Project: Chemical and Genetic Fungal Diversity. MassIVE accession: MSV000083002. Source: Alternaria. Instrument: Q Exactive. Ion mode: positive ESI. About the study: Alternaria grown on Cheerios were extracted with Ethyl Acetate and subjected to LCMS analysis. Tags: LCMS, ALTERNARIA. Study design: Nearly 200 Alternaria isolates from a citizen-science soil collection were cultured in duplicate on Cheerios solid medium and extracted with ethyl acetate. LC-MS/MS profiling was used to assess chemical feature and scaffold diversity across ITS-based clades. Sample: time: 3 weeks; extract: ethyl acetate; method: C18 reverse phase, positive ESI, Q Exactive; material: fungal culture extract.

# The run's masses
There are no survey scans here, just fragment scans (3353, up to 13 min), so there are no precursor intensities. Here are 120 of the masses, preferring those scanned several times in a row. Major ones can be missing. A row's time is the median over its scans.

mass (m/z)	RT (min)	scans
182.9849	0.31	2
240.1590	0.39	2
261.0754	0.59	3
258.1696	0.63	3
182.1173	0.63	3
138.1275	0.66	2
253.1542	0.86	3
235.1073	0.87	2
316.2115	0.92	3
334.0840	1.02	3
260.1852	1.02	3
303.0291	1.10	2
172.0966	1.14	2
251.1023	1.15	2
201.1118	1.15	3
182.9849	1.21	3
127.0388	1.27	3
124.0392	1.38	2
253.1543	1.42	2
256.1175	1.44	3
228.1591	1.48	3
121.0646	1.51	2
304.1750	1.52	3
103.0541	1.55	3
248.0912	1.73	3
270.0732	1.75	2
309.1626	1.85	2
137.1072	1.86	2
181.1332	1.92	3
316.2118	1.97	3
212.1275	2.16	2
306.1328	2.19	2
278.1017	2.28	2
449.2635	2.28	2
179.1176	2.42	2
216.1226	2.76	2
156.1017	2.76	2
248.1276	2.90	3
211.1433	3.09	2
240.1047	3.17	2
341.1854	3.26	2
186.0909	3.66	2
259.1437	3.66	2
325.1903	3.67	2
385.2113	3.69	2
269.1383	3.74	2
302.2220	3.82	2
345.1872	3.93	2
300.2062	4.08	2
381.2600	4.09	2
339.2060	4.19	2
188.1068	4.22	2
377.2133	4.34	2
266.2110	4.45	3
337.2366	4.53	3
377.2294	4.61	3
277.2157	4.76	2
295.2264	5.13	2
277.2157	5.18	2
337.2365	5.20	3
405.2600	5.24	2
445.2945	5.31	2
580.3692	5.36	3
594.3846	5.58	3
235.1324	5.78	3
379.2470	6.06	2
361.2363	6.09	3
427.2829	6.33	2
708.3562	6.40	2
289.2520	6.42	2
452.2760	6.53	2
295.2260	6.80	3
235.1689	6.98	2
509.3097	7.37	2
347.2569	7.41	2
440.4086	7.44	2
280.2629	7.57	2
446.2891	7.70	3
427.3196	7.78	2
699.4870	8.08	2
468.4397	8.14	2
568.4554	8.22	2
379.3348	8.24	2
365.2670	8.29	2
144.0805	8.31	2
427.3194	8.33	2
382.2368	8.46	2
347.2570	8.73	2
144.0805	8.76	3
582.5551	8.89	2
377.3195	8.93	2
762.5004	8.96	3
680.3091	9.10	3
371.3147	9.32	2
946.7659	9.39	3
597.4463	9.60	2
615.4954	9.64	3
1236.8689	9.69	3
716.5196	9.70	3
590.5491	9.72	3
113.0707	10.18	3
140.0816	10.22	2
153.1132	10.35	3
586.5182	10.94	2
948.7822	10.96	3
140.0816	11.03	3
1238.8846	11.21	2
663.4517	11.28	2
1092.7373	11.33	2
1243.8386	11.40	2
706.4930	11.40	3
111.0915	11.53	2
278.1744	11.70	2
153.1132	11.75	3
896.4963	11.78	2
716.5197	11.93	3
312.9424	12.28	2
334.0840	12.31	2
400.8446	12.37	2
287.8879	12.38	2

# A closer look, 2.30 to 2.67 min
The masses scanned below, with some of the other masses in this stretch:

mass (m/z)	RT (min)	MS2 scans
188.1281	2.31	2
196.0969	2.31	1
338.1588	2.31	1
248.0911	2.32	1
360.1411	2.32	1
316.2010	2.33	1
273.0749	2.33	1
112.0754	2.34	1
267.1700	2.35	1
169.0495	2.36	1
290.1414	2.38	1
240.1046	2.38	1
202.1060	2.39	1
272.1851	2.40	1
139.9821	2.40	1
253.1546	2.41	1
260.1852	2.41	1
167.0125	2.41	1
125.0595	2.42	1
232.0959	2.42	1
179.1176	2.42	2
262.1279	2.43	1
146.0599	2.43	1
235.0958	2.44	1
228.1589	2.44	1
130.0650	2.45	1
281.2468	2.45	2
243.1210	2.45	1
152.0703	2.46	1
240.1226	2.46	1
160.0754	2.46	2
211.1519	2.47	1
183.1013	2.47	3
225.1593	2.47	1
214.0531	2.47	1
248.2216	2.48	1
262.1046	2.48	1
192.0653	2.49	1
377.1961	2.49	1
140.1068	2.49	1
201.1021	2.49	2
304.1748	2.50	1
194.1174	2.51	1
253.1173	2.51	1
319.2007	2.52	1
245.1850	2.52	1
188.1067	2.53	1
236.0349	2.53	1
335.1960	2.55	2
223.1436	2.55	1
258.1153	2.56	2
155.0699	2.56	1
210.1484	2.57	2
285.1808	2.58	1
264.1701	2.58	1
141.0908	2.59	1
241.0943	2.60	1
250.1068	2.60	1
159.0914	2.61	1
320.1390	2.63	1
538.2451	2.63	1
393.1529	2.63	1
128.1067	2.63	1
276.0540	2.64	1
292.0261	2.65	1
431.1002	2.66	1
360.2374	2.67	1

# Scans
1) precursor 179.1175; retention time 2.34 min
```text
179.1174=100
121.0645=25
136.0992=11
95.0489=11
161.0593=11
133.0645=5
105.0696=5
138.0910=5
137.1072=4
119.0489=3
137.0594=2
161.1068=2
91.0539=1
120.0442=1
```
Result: Composition C10H15N2O+; not identified further. (p = 1.00).
Peaks: 179.1174 = precursor; 161.1068 = C10H13N2+ loss of H2O; 138.0910 = C8H12NO+ loss of C2H3N; 137.1072 = C8H13N2+ loss of C2H2O; 136.0992 = C8H12N2+•; 133.0645 = C9H9O+ loss of CH6N2; 121.0645 = C8H9O+ loss of C2H6N2; 120.0442 = C7H6NO+ loss of C3H9N; 119.0489 = C8H7O+ loss of C2H8N2; 105.0696 = C8H9+ loss of C2H6N2O; 95.0489 = C6H7O+ loss of C4H8N2; 91.0539 = C7H7+ loss of C3H8N2O

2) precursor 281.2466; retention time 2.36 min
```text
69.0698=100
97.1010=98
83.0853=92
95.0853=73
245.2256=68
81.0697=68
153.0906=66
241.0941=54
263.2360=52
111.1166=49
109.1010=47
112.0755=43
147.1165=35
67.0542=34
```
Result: Composition C18H33O2+; not identified further. (p = 1.00).
Peaks: 263.2360 = C18H31O+ loss of H2O; 245.2256 = C18H29+ loss of 2 H2O; 153.0906 = C9H13O2+ loss of C9H20; 147.1165 = C11H15+; 111.1166 = C8H15+ loss of C10H18O2; 109.1010 = C8H13+ loss of C10H20O2; 97.1010 = C7H13+ loss of C11H20O2; 95.0853 = C7H11+ loss of C11H22O2; 83.0853 = C6H11+ loss of C12H22O2; 81.0697 = C6H9+; 69.0698 = C5H9+; 67.0542 = C5H7+

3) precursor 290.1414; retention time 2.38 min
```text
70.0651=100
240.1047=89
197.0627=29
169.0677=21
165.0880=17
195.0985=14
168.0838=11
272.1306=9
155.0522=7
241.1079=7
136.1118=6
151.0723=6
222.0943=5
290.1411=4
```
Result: Candidate ion formulas, none certain: C13H24NO4S+, score 0.89. Top candidate: [M+H]+ of C13H23NO4S. Under C13H24NO4S+: fragment formulas: 272.1306 C13H22NO3S+, 240.1047 C12H18NO2S+, 222.0943 C12H16NOS+, 197.0627 C10H13O2S+, 169.0677 C9H13OS+, 168.0838 C9H14NS+, 155.0522 C8H11OS+, 136.1118 C9H14N+, 70.0651 C4H8N+.

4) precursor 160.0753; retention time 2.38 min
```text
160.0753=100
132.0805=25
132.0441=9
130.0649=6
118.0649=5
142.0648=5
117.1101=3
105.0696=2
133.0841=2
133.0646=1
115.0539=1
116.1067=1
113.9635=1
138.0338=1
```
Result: Composition C10H10NO+; not identified further. (p = 1.00).
Peaks: 160.0753 = precursor; 142.0648 = C10H8N+ loss of H2O; 133.0646 = C9H9O+ loss of HCN; 132.0805 = C9H10N+ loss of CO; 132.0441 = C8H6NO+ loss of C2H4; 130.0649 = C9H8N+ loss of CH2O; 118.0649 = C8H8N+ loss of C2H2O; 115.0539 = C9H7+ loss of CH3NO; 105.0696 = C8H9+ loss of C2HNO

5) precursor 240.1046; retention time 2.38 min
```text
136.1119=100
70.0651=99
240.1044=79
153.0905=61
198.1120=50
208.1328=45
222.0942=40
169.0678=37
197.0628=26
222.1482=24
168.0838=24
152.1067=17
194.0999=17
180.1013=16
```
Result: Best ion formula, uncertain: C12H18NO2S+. (p = 0.80).
Peaks: 240.1044 = precursor; 222.0942 = C12H16NOS+ loss of H2O; 208.1328 = C12H18NO2+ loss of S; 197.0628 = C10H13O2S+ loss of C2H5N; 194.0999 = C11H16NS+ loss of CH2O2; 180.1013 = C10H14NO2+ loss of C2H4S; 169.0678 = C9H13OS+ loss of C3H5NO; 168.0838 = C9H14NS+ loss of C3H4O2; 153.0905 = C9H13O2+ loss of C3H5NS; 152.1067 = C9H14NO+ loss of C3H4OS; 136.1119 = C9H14N+ loss of C3H4O2S; 70.0651 = C4H8N+ loss of C8H10O2S

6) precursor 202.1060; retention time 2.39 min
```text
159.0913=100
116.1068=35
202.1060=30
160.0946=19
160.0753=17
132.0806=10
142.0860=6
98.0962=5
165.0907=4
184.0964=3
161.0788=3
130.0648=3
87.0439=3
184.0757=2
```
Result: Best ion formula, uncertain: C9H16NO4+. This scan alone may not settle the call. Much of the strong signal is not assigned to this ion.

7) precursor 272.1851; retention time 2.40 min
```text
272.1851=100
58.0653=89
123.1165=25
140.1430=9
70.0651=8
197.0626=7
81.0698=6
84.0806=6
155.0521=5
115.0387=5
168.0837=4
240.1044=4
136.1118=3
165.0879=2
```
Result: Ion C14H26NO4+, likely [M+H]+ of C14H25NO4; structure open. (p = 0.94). Class: Fatty Acyls.
Peaks: 272.1851 = precursor; 140.1430 = C9H18N+ loss of C5H8O4; 123.1165 = C9H15+ loss of C5H11NO4; 115.0387 = C5H7O3+ loss of C9H19NO; 84.0806 = C5H10N+ loss of C9H16O4; 81.0698 = C6H9+ loss of C8H17NO4; 70.0651 = C4H8N+; 58.0653 = C3H8N+
Possible structures for C14H25NO4 [M+H]+ (probability): COC(=O)CCC(=O)OC1CC(C)(C)NC(C)(C)C1, p=0.25; CC1(C)CC(OC(=O)CCCC(=O)O)CC(C)(C)N1, p=0.23; CC(CC(=O)OC1CC(C)(C)NC(C)(C)C1)C(=O)O, p=0.04; none of these, p=0.48

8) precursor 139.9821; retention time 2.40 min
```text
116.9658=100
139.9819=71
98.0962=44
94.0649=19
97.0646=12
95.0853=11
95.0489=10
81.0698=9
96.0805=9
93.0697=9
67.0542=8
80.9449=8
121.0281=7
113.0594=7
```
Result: Unknown.

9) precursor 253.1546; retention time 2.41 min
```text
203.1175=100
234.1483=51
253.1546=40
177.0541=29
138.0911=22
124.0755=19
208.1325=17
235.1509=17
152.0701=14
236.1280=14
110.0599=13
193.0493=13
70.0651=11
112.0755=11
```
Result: Losses from the precursor: NH3 to 236.1280, CH3NO to 208.1325. By mass alone: 152.0701 C8H10NO2+, 138.0911 C8H12NO+, 124.0755 C7H10NO+, 112.0755 C6H10NO+, 110.0599 C6H8NO+, 70.0651 C4H8N+.

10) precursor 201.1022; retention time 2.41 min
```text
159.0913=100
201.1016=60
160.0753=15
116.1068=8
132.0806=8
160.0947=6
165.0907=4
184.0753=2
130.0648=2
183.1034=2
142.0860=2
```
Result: Composition C12H13N2O+; not identified further. (p = 0.99).
Peaks: 201.1016 = precursor; 160.0753 = C10H10NO+ loss of C2H3N; 159.0913 = C10H11N2+ loss of C2H2O; 132.0806 = C9H10N+ loss of C3H3NO

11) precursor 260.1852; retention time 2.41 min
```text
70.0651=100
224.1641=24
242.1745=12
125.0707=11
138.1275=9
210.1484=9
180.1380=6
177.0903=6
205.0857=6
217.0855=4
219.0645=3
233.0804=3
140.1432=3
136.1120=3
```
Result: Composition C13H26NO4+; not identified further. (p = 0.96).
Peaks: 242.1745 = C13H24NO3+ loss of H2O; 224.1641 = C13H22NO2+ loss of 2 H2O; 210.1484 = C12H20NO2+; 180.1380 = C11H18NO+; 138.1275 = C9H16N+ loss of C4H10O4; 70.0651 = C4H8N+ loss of C9H18O4

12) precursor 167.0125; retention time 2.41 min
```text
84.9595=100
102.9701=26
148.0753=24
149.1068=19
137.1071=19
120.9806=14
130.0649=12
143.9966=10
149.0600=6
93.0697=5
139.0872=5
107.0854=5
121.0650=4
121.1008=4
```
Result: Reads as calcium adduct ion (CaC5H7N2O2+). This scan alone may not settle the call. (p = 0.82)

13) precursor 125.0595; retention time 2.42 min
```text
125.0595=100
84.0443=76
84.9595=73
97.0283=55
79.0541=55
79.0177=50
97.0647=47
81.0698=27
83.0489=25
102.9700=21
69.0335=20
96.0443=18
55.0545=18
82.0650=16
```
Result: Ion C7H9O2+, likely [M+H]+ of C7H8O2; structure open. (p = 0.76).
Peaks: 125.0595 = precursor; 97.0647 = C6H9O+ loss of CO; 97.0283 = C5H5O2+ loss of C2H4; 83.0489 = C5H7O+ loss of C2H2O; 81.0698 = C6H9+ loss of CO2; 79.0541 = C6H7+ loss of CH2O2; 79.0177 = C5H3O+ loss of C2H6O; 69.0335 = C4H5O+ loss of C3H4O; 55.0545 = C4H7+ loss of C3H2O2
Possible structures for C7H8O2 [M+H]+ (probability): Methylhydroquinone, Cc1cc(O)ccc1O, p=0.05; Gastrodigenin, OCc1ccc(O)cc1, p=0.04; 3-hydroxybenzyl alcohol, OCc1cccc(O)c1, p=0.04; none of these, p=0.87

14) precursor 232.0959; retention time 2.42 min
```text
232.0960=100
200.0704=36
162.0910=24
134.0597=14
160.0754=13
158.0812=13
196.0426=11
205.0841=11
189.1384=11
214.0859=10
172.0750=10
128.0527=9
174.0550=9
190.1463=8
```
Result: Composition C13H14NO3+; not identified further. (p = 0.94).
Peaks: 232.0960 = precursor; 214.0859 = C13H12NO2+ loss of H2O; 200.0704 = C12H10NO2+ loss of CH4O; 174.0550 = C10H8NO2+ loss of C3H6O; 172.0750 = C11H10NO+ loss of C2H4O2; 162.0910 = C10H12NO+ loss of C3H2O2; 160.0754 = C10H10NO+ loss of C3H4O2; 134.0597 = C8H8NO+ loss of C5H6O2

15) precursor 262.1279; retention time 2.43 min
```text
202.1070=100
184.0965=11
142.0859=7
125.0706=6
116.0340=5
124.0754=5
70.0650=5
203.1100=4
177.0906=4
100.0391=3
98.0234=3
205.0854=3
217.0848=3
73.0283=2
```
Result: Ion C11H20NO6+, likely [M+H]+ of C11H19NO6; structure open. (p = 0.98).
Peaks: 202.1070 = C9H16NO4+ loss of C2H4O2; 184.0965 = C9H14NO3+ loss of C2H6O3; 142.0859 = C7H12NO2+ loss of C4H8O4; 124.0754 = C7H10NO+ loss of C4H10O5; 116.0340 = C4H6NO3+ loss of C7H14O3; 70.0650 = C4H8N+ loss of C7H12O6
Possible structures for C11H19NO6 [M+H]+ (probability): CC(=O)OCC(C)(C)C(O)C(=O)NCCC(=O)O (in silico), p=0.12; CC(=O)OC(=O)CCNC(=O)C(O)C(C)(C)CO, p=0.05; none of these, p=0.83

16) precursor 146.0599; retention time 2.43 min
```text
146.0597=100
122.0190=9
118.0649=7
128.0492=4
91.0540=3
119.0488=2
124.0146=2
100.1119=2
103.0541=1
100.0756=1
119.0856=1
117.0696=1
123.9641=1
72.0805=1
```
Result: Best ion formula, uncertain: C9H8NO+. May be an in-source fragment. (p = 0.88).
Peaks: 146.0597 = precursor; 128.0492 = C9H6N+ loss of H2O; 119.0488 = C8H7O+ loss of HCN; 118.0649 = C8H8N+ loss of CO; 103.0541 = C8H7+ loss of HNCO; 91.0540 = C7H7+ loss of C2HNO

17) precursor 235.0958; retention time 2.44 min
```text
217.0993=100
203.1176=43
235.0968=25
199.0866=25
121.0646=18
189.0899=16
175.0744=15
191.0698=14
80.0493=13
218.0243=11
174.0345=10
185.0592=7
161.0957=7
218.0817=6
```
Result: Best ion formula, uncertain: C13H15O4+.

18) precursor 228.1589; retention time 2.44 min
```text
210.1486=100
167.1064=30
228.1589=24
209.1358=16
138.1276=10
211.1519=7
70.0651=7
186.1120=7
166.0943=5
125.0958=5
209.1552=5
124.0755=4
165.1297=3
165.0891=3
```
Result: Ion C12H22NO3+, likely [M+H]+ of C12H21NO3; structure open. (p = 0.80).
Peaks: 228.1589 = precursor; 210.1486 = C12H20NO2+ loss of H2O; 186.1120 = C9H16NO3+ loss of C3H6; 167.1064 = C10H15O2+ loss of C2H7NO; 138.1276 = C9H16N+ loss of C3H6O3; 125.0958 = C8H13O+ loss of C4H9NO2; 70.0651 = C4H8N+ loss of C8H14O3

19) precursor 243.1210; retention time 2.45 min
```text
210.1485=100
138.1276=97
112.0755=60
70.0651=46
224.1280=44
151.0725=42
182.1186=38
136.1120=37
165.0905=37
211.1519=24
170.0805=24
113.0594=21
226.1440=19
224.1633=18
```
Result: By mass alone: 170.0805 C8H12NO3+, 138.1276 C9H16N+, 136.1120 C9H14N+, 113.0594 C6H9O2+, 112.0755 C6H10NO+, 70.0651 C4H8N+.

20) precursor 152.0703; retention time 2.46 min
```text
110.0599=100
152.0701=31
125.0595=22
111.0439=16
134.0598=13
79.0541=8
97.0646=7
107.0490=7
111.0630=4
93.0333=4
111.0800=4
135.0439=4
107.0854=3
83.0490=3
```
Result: Composition C8H10NO2+; not identified further. (p = 1.00).
Peaks: 152.0701 = precursor; 134.0598 = C8H8NO+ loss of H2O; 125.0595 = C7H9O2+ loss of HCN; 111.0439 = C6H7O2+ loss of C2H3N; 110.0599 = C6H8NO+ loss of C2H2O; 107.0490 = C7H7O+ loss of CH3NO; 97.0646 = C6H9O+ loss of C2HNO; 79.0541 = C6H7+ loss of C2H3NO2

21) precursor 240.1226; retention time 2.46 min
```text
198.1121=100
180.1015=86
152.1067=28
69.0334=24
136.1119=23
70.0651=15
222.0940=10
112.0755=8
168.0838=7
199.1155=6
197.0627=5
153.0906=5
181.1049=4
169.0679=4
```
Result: Ion C12H18NO4+, likely [M+H]+ of C12H17NO4; structure open. (p = 0.79).
Peaks: 198.1121 = C10H16NO3+ loss of C2H2O; 180.1015 = C10H14NO2+ loss of C2H4O2; 153.0906 = C9H13O2+ loss of C3H5NO2; 152.1067 = C9H14NO+ loss of C3H4O3; 136.1119 = C9H14N+ loss of C3H4O4; 112.0755 = C6H10NO+ loss of C6H8O3; 70.0651 = C4H8N+ loss of C8H10O4; 69.0334 = C4H5O+ loss of C8H13NO3

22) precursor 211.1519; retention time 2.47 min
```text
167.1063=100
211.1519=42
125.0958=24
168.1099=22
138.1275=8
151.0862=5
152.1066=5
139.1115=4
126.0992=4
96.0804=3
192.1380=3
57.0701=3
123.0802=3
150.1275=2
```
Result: Composition C12H20NO2+; not identified further. The selected precursor is its M+1 isotope peak. (p = 0.97)

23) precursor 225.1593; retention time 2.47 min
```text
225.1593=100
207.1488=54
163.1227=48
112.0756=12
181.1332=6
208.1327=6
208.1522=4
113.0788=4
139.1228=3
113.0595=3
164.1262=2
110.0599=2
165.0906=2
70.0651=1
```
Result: Composition C12H21N2O2+; not identified further. (p = 0.99).
Peaks: 225.1593 = precursor; 208.1327 = C12H18NO2+ loss of NH3; 207.1488 = C12H19N2O+ loss of H2O; 181.1332 = C10H17N2O+ loss of C2H4O; 163.1227 = C10H15N2+ loss of C2H6O2; 139.1228 = C8H15N2+ loss of C4H6O2; 113.0595 = C6H9O2+ loss of C6H12N2; 112.0756 = C6H10NO+ loss of C6H11NO

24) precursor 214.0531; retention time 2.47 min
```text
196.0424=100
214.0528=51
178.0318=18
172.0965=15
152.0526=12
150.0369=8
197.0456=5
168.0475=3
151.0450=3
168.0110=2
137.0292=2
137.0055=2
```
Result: Ion C9H12NO3S+, likely [M+H]+ of C9H11NO3S; structure open. (p = 0.83).
Peaks: 214.0528 = precursor; 196.0424 = C9H10NO2S+ loss of H2O; 178.0318 = C9H8NOS+ loss of 2 H2O; 152.0526 = C8H10NS+ loss of CH2O3; 150.0369 = C8H8NS+ loss of CH2O2 + H2O

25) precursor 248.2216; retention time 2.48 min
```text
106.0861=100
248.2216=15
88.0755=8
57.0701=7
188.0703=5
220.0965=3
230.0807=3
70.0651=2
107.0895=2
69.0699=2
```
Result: Ion C13H30NO3+, likely [M+H]+ of C13H29NO3; structure open. (p = 0.82). Class: Organonitrogen compounds.
Peaks: 248.2216 = precursor; 106.0861 = C4H12NO2+ loss of C9H18O; 88.0755 = C4H10NO+ loss of C9H20O2; 57.0701 = C4H9+ loss of C9H21NO3

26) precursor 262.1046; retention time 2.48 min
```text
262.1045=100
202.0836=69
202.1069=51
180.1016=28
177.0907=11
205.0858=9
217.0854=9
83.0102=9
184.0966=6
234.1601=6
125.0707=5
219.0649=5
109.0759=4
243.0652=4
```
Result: Elutes with scan 21, and together they fit one molecule, C12H17NO4, as [M+H]+ there and [M+Na]+ here. That would make the ion C12H17NNaO4+.
Peaks: 262.1045 = precursor; 205.0858 = C12H13O3+; 202.1069 = C9H16NO4+ loss of C3HNa; 202.0836 = C10H13NNaO2+ loss of C2H4O2; 184.0966 = C9H14NO3+ loss of C3H3NaO; 180.1016 = C10H14NO2+ loss of C2H3NaO2; 177.0907 = C11H13O2+ loss of CH4NNaO2; 83.0102 = C2H4NaO2+ loss of C10H13NO2

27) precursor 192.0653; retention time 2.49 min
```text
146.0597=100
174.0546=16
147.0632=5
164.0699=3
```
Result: Likely (2-oxo-2,3-dihydro-1H-indol-3-yl)acetic acid, O=C(O)CC1C(O)=Nc2ccccc21 (C10H9NO3, [M+H]+). (p = 0.77). Class: Indoles and derivatives.
Peaks: 174.0546 = C10H8NO2+ loss of H2O; 146.0597 = C9H8NO+ loss of CH2O2
Possible structures for C10H9NO3 [M+H]+ (probability): (2-oxo-2,3-dihydro-1H-indol-3-yl)acetic acid, O=C(O)CC1C(O)=Nc2ccccc21, p=0.77; 4-hydroxy-1,2-dihydroquinoline-2-carboxylic acid, O=C(O)C1C=C(O)c2ccccc2N1, p=0.03; none of these, p=0.20

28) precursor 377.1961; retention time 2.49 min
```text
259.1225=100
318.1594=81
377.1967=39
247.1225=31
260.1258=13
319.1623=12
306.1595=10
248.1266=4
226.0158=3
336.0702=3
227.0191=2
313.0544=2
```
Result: Best ion formula, uncertain: C22H25N4O2+. (p = 0.51).
Peaks: 377.1967 = precursor; 318.1594 = C20H20N3O+ loss of C2H5NO; 306.1595 = C19H20N3O+ loss of C3H5NO; 259.1225 = C18H15N2+ loss of C4H10N2O2; 247.1225 = C17H15N2+ loss of C5H10N2O2

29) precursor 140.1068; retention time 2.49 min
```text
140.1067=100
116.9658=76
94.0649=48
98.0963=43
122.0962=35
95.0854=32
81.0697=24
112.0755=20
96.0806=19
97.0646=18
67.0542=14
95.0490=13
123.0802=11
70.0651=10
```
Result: Composition C8H14NO+; not identified further. (p = 1.00).
Peaks: 140.1067 = precursor; 123.0802 = C8H11O+ loss of NH3; 122.0962 = C8H12N+ loss of H2O; 112.0755 = C6H10NO+ loss of C2H4; 98.0963 = C6H12N+ loss of C2H2O; 97.0646 = C6H9O+ loss of C2H5N; 96.0806 = C6H10N+ loss of C2H4O; 95.0854 = C7H11+ loss of CH3NO; 95.0490 = C6H7O+ loss of C2H7N; 94.0649 = C6H8N+ loss of C2H6O; 81.0697 = C6H9+ loss of C2H5NO; 70.0651 = C4H8N+ loss of C4H6O; 67.0542 = C5H7+ loss of C3H7NO

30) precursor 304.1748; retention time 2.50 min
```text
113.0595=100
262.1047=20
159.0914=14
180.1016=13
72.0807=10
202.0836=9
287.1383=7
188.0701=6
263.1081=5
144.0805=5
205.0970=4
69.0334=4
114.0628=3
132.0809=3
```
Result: Best ion formula, uncertain: C14H26NO6+. (p = 0.59).
Peaks: 188.0701 = C11H10NO2+; 144.0805 = C10H10N+; 113.0595 = C6H9O2+ loss of C8H17NO4; 72.0807 = C4H10N+; 69.0334 = C4H5O+

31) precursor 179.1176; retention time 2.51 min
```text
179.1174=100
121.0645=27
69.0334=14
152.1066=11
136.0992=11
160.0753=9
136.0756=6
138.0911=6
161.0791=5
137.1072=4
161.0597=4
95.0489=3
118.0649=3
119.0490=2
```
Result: Composition C10H15N2O+; not identified further. (p = 1.00).
Peaks: 179.1174 = precursor; 152.1066 = C9H14NO+ loss of HCN; 138.0911 = C8H12NO+ loss of C2H3N; 137.1072 = C8H13N2+ loss of C2H2O; 136.0992 = C8H12N2+•; 136.0756 = C8H10NO+ loss of C2H5N; 121.0645 = C8H9O+ loss of C2H6N2; 119.0490 = C8H7O+ loss of C2H8N2; 118.0649 = C8H8N+ loss of C2H7NO; 95.0489 = C6H7O+ loss of C4H8N2; 69.0334 = C4H5O+ loss of C6H10N2

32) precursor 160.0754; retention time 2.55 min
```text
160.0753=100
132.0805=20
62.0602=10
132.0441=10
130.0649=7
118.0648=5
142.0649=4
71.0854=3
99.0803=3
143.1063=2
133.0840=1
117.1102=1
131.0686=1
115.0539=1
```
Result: Composition C10H10NO+; not identified further. (p = 0.99).
Peaks: 160.0753 = precursor; 142.0649 = C10H8N+ loss of H2O; 132.0805 = C9H10N+ loss of CO; 132.0441 = C8H6NO+ loss of C2H4; 130.0649 = C9H8N+ loss of CH2O; 118.0648 = C8H8N+ loss of C2H2O; 115.0539 = C9H7+ loss of CH3NO

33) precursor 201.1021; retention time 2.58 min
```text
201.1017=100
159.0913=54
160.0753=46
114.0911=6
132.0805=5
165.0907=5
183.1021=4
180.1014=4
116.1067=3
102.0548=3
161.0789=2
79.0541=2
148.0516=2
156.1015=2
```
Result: Composition C12H13N2O+; not identified further. (p = 0.99).
Peaks: 201.1017 = precursor; 160.0753 = C10H10NO+ loss of C2H3N; 159.0913 = C10H11N2+ loss of C2H2O; 132.0805 = C9H10N+ loss of C3H3NO; 79.0541 = C6H7+ loss of C6H6N2O

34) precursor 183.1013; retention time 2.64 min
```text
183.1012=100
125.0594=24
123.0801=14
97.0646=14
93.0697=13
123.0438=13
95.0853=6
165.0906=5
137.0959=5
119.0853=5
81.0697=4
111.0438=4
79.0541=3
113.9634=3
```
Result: Composition C10H15O3+; not identified further. (p = 1.00).
Peaks: 183.1012 = precursor; 165.0906 = C10H13O2+ loss of H2O; 137.0959 = C9H13O+ loss of CH2O2; 125.0594 = C7H9O2+ loss of C3H6O; 123.0801 = C8H11O+ loss of C2H4O2; 123.0438 = C7H7O2+ loss of C3H8O; 119.0853 = C9H11+ loss of CH2O2 + H2O; 111.0438 = C6H7O2+ loss of C4H8O; 97.0646 = C6H9O+ loss of C4H6O2; 95.0853 = C7H11+ loss of C3H4O3; 93.0697 = C7H9+ loss of C3H6O3; 81.0697 = C6H9+ loss of C4H6O3; 79.0541 = C6H7+ loss of C4H8O3

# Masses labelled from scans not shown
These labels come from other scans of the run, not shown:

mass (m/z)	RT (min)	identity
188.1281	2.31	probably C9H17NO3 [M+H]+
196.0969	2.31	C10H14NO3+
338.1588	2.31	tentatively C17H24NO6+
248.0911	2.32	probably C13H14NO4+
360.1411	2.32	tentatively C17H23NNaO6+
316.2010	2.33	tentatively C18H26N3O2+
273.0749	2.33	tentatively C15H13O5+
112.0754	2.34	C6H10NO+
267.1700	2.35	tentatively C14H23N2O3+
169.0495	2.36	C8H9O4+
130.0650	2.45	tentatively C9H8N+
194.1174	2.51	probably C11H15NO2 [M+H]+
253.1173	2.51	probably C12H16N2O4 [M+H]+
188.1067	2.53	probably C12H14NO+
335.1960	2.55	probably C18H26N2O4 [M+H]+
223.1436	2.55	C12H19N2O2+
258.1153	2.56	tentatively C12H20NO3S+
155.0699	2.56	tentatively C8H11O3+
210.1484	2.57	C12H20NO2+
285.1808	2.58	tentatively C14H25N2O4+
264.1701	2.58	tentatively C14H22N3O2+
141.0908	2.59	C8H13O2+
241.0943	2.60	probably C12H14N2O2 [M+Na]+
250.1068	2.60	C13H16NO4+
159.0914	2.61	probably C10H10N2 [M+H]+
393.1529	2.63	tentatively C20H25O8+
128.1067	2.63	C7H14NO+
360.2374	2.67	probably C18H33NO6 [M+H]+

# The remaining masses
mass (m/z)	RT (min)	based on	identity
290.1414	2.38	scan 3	not assigned
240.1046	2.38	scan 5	tentatively C12H18NO2S+
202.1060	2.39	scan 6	tentatively C9H16NO4+ (the spectrum may be mixed)
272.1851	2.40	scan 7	probably C14H25NO4 [M+H]+
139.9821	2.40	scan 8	not assigned
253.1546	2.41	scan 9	not assigned
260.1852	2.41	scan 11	C13H26NO4+
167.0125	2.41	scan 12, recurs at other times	probably a calcium adduct ion (perhaps background, or a peak's tail)
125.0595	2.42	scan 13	probably C7H8O2 [M+H]+
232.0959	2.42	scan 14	C13H14NO3+
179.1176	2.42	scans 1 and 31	C10H15N2O+
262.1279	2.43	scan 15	probably C11H19NO6 [M+H]+
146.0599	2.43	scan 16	tentatively C9H8NO+
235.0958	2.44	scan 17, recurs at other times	tentatively C13H15O4+ (perhaps background, or a peak's tail)
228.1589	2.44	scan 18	probably C12H21NO3 [M+H]+
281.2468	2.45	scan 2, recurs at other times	C18H33O2+ (perhaps background, or a peak's tail)
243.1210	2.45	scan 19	not assigned
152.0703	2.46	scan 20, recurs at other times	C8H10NO2+ (perhaps background, or a peak's tail)
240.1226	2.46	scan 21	probably C12H17NO4 [M+H]+
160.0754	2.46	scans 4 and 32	C10H10NO+
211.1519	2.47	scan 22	perhaps an isotope peak of C12H20NO2+
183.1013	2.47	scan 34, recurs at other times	C10H15O3+ (perhaps background, or a peak's tail)
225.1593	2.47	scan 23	C12H21N2O2+
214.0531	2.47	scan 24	probably C9H11NO3S [M+H]+
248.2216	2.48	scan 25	probably C13H29NO3 [M+H]+
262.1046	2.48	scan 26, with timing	probably [M+Na]+ of the molecule that gives 240.1226 (C12H17NO4)
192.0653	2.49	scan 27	likely (2-oxo-2,3-dihydro-1H-indol-3-yl)acetic acid, C10H9NO3 [M+H]+
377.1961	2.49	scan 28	tentatively C22H25N4O2+
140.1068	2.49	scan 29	C8H14NO+
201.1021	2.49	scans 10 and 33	C12H13N2O+
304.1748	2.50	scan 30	tentatively C14H26NO6+
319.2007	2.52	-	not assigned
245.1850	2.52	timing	probably [M+NH4]+ of the molecule that gives 228.1589 (C12H21NO3)
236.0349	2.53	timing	probably [M+Na]+ of the molecule that gives 214.0531 (C9H11NO3S)
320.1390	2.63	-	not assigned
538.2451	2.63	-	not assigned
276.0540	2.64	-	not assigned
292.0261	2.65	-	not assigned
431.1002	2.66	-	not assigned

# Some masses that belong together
- At 2.44 min, 2 masses probably come from one molecule, C12H21NO3: 228.1589 [M+H]+ and 245.1850 [M+NH4]+.
- At 2.46 min, 2 masses probably come from one molecule, C12H17NO4: 240.1226 [M+H]+ and 262.1046 [M+Na]+.
- At 2.47 min, 2 masses probably come from one molecule, C9H11NO3S: 214.0531 [M+H]+ and 236.0349 [M+Na]+.